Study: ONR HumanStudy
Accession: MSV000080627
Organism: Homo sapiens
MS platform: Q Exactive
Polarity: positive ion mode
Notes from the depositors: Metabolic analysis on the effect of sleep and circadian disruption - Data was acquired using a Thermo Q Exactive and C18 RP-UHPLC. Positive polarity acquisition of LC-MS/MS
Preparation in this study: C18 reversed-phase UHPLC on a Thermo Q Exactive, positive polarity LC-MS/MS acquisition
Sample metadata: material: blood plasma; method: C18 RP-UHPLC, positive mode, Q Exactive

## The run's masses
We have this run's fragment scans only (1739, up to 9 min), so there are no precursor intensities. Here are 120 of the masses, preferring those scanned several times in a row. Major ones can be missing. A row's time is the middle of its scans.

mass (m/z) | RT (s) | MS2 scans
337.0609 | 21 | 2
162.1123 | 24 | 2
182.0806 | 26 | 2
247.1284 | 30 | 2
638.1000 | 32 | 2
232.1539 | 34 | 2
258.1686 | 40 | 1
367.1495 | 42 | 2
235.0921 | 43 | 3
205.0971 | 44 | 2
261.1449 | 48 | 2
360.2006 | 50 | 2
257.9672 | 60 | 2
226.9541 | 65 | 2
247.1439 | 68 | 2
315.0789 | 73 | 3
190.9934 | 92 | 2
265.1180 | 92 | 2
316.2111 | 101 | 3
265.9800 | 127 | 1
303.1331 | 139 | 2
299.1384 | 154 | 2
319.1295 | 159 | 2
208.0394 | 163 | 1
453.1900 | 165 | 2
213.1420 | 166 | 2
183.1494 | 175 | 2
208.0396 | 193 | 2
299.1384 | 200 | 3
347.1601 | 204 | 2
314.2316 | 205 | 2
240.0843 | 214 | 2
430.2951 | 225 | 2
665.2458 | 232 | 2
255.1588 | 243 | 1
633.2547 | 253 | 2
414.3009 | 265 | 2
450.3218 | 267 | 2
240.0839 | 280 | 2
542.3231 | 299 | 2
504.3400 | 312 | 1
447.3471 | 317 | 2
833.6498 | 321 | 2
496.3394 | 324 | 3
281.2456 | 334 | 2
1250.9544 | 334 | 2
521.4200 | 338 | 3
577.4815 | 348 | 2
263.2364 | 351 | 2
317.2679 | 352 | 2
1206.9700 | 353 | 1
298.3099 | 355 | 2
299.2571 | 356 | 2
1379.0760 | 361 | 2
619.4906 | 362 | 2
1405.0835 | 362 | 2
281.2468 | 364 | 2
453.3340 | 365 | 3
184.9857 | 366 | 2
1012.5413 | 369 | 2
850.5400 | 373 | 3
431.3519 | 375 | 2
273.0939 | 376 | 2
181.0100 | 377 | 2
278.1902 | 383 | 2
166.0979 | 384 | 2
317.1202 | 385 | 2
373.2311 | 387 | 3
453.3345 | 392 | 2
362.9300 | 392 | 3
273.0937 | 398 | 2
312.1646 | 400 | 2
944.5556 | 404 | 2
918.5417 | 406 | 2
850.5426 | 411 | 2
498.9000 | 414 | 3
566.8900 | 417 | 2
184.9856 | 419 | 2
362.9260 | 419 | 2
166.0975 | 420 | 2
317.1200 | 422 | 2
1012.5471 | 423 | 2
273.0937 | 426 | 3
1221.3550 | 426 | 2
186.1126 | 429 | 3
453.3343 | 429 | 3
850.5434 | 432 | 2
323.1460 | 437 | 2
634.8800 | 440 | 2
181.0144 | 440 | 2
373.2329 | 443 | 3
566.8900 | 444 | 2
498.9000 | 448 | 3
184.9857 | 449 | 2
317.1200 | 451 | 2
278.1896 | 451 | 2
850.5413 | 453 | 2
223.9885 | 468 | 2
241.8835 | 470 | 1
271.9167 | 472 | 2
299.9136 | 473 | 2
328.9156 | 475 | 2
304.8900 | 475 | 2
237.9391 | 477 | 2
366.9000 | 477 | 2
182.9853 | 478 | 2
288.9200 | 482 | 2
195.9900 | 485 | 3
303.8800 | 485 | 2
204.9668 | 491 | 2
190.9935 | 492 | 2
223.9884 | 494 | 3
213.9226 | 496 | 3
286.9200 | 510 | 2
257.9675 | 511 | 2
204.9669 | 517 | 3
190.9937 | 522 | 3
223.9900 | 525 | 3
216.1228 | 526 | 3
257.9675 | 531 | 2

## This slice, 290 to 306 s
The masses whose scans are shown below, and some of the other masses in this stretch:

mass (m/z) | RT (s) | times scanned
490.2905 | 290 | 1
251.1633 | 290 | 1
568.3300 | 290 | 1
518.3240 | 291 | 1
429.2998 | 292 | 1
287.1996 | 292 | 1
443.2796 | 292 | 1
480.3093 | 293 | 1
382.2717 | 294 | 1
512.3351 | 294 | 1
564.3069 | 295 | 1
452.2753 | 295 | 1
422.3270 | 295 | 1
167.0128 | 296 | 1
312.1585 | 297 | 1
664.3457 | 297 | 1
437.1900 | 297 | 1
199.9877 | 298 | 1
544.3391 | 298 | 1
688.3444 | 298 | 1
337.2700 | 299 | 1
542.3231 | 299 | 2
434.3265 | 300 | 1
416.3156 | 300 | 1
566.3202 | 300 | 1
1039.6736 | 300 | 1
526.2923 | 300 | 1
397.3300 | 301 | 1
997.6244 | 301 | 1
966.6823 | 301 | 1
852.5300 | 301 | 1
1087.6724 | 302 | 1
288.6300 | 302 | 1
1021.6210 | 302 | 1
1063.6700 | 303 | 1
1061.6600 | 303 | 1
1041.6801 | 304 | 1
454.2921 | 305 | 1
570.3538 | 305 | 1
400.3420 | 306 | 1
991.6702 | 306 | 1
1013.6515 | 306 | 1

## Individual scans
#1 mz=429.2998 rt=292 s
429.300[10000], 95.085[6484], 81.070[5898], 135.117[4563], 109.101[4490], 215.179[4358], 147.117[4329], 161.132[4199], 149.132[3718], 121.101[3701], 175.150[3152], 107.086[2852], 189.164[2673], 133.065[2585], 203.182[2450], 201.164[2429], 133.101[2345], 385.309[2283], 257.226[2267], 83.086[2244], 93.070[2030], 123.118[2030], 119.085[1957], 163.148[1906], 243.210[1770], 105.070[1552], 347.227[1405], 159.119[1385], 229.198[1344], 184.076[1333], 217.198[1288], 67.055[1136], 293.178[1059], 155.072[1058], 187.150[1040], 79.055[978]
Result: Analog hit: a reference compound | CC(CC(O)C(=O)O)C1CCC2C3C(O)CC4CC(O)CCC4(C)C3CCC12C | [M+H-2H2O]+ | delta +56.0262 | +C3H4O. Ion formula C27H41O4+. The scaffold is a hypothesis.

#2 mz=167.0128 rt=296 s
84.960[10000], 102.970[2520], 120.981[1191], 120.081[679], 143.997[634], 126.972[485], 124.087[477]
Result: Reads as inorganic or metal-containing ion.

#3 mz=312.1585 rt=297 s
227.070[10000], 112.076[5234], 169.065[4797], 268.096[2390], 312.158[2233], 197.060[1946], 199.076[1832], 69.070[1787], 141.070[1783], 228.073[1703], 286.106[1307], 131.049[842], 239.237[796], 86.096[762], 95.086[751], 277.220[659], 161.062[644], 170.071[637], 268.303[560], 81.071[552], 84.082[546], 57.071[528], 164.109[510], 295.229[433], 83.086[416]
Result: [M+H]+ of C19H21NO3, probably Piperettine, O=C(C=CC=CC=Cc1ccc2c(c1)OCO2)N1CCCCC1. Class: Benzodioxoles.
Candidates for C19H21NO3 [M+H]+, with the chance of each:
  Piperettine, O=C(C=CC=CC=Cc1ccc2c(c1)OCO2)N1CCCCC1 (70%)
  not listed (30%)

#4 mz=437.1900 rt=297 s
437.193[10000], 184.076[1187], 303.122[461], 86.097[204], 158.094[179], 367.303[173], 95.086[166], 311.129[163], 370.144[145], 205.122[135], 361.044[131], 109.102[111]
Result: Small ions: 109.102 C8H13+, 95.086 C7H11+, 86.097 C5H12N+.

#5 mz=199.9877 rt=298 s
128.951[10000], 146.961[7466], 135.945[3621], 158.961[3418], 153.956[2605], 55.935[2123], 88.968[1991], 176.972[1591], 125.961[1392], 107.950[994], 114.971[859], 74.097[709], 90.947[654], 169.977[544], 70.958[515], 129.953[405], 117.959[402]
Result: Reads as inorganic or metal-containing ion.

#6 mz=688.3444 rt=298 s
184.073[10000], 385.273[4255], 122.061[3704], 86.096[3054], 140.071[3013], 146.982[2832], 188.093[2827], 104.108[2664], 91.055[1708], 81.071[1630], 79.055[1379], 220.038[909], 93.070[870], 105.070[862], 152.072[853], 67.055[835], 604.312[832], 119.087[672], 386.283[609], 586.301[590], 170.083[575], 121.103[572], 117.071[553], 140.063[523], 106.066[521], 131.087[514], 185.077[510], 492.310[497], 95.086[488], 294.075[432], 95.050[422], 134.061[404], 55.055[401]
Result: C33H55NO12P+; most likely C33H54NO12P as [M+H]+. No structure assigned. A better scan would help confirm this.
Candidates for C33H54NO12P [M+H]+, with the chance of each:
  CCC=CCC=CCC=CCC=CCC=CCC=CCCC(=O)OCC(O)COP(=O)(O)OCCNCC1(O)OCC(O)C(O)C1O (26%)
  CCC=CCC=CCC=CCC=CCC=CCC=CCCC(=O)OC(CO)COP(=O)(O)OCCNCC1(O)OCC(O)C(O)C1O (21%)
  not listed (53%)

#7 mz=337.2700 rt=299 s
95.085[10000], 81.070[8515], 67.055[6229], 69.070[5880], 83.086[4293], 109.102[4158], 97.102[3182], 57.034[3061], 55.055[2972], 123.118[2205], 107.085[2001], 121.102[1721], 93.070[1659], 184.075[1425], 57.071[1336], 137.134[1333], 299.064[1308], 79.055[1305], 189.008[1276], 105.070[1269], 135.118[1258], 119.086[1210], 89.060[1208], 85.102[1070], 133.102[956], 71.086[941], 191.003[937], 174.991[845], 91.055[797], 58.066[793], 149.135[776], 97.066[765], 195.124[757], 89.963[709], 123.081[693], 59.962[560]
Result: Small ions: 95.085 C7H11+, 83.086 C6H11+, 81.070 C6H9+, 69.070 C5H9+, 67.055 C5H7+.

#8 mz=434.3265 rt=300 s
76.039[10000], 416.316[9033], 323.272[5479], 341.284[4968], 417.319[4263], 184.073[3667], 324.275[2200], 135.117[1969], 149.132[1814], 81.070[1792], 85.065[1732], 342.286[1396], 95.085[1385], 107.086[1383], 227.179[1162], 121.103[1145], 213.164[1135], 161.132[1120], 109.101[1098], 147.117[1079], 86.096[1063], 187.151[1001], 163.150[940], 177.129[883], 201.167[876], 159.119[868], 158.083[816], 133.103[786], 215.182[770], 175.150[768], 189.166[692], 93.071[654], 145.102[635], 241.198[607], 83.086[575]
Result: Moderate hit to Glycolithocholic acid, CC(CCC(=O)NCC(=O)O)C1CCC2C3CCC4CC(O)CCC4(C)C3CCC12C; C26H43NO4 as [M+H]+. The formula is firmer than the structure.

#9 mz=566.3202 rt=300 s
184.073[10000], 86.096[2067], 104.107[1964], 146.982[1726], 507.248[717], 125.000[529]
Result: Composition C28H50NNaO7P+; not identified further. Class: Glycerophospholipids.

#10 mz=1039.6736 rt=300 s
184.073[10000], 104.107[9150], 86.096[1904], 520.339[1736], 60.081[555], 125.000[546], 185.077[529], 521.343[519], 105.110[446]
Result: Tentative composition C52H101N2O14P2+. Class: Glycerophospholipids.

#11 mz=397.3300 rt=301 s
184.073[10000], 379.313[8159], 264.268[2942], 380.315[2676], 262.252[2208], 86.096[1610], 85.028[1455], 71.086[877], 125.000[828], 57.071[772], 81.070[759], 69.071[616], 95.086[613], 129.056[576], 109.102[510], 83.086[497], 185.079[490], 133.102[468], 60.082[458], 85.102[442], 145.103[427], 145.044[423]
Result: Small ions: 86.096 C5H12N+, 85.028 C4H5O2+, 81.070 C6H9+, 71.086 C5H11+, 57.071 C4H9+.

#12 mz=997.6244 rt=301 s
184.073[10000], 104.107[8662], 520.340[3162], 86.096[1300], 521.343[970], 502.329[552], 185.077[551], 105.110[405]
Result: Small ions: 104.107 C5H14NO+, 86.096 C5H12N+. Often a marker: 104.107 (choline); isomers are possible.

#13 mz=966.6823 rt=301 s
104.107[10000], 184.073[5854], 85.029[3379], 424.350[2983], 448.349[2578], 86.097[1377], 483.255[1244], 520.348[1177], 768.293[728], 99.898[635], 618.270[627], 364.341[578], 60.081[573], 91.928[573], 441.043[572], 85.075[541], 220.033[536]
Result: Small ions: 104.107 C5H14NO+, 86.097 C5H12N+, 85.029 C4H5O2+, 60.081 C3H10N+. Often a marker: 104.107 (choline), 85.029 (the acylcarnitine marker); isomers are possible.

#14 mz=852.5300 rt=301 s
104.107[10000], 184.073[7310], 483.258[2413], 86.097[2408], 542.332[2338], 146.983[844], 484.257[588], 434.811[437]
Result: Tentative composition C44H80NNaO11P+. A better scan would help confirm this.

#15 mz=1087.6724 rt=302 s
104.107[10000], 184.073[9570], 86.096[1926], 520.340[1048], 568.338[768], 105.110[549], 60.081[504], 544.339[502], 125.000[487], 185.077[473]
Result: Tentative composition C56H101N2O14P2+.

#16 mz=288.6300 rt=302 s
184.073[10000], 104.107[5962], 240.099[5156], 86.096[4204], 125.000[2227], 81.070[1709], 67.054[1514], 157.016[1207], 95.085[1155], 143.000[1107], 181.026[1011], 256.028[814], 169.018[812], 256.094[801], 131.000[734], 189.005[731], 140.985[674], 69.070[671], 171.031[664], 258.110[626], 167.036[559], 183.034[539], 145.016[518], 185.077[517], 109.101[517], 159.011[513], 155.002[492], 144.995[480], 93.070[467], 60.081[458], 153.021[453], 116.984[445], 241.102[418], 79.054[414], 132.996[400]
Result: Small ions: 86.096 C5H12N+, 81.070 C6H9+, 69.070 C5H9+, 67.054 C5H7+.

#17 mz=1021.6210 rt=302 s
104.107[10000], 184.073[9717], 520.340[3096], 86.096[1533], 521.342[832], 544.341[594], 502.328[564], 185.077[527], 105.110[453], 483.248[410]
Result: Small ions: 104.107 C5H14NO+, 86.096 C5H12N+. Often a marker: 104.107 (choline); isomers are possible.

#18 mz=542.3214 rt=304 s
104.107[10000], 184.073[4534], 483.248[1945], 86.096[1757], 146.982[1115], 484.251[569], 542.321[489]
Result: Losses from the precursor: C3H9N to 483.248. Probably LPC 20:5, C28H48NO7P, as [M+H]+.

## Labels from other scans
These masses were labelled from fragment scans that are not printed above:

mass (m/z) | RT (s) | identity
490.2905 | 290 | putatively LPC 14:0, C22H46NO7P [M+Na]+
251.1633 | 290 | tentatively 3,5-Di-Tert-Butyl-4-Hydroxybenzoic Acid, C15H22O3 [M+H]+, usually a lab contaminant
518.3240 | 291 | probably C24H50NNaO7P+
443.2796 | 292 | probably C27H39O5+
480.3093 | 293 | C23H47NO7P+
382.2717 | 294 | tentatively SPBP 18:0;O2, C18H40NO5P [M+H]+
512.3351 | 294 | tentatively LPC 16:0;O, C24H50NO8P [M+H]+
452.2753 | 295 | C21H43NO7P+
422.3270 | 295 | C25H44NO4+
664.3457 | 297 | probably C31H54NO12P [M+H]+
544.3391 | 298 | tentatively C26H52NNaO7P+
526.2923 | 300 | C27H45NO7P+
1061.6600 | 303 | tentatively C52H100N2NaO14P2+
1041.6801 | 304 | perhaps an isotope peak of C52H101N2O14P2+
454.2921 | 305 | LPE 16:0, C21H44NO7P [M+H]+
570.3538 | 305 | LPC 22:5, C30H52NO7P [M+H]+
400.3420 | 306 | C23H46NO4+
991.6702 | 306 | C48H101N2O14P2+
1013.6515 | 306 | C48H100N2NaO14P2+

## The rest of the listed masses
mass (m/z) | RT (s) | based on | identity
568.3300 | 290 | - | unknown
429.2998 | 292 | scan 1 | C27H41O4+
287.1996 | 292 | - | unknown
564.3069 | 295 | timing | probably [M+Na]+ of the molecule that gives 542.3231 (likely LPC 20:5)
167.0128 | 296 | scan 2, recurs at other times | probably an inorganic or metal-containing ion (perhaps background, or a peak's tail)
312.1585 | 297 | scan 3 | likely Piperettine, C19H21NO3 [M+H]+
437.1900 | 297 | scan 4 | unknown
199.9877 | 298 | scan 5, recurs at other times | probably an inorganic or metal-containing ion (perhaps background, or a peak's tail)
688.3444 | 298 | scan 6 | probably C33H54NO12P [M+H]+
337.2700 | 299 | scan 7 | unknown
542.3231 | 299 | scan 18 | likely LPC 20:5, C28H48NO7P [M+H]+
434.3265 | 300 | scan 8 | tentatively Glycolithocholic acid or an isomer, C26H43NO4 [M+H]+
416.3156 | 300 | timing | probably [M+H-H2O]+ of the molecule that gives 434.3265 (tentatively Glycolithocholic acid or an isomer)
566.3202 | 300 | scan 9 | C28H50NNaO7P+
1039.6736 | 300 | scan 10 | tentatively C52H101N2O14P2+
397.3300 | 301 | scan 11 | unknown
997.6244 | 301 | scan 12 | unknown
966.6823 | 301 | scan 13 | unknown
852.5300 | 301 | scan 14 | tentatively C44H80NNaO11P+
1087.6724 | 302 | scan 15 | tentatively C56H101N2O14P2+
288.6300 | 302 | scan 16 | unknown
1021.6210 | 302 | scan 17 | unknown
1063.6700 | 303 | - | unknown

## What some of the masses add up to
- At 299 s, 2 masses probably come from one molecule, likely LPC 20:5 (C28H48NO7P): 542.3231 [M+H]+ and 564.3069 [M+Na]+.
- At 300 s, 2 masses probably come from one molecule, tentatively Glycolithocholic acid or an isomer (C26H43NO4): 434.3265 [M+H]+ and 416.3156 [M+H-H2O]+.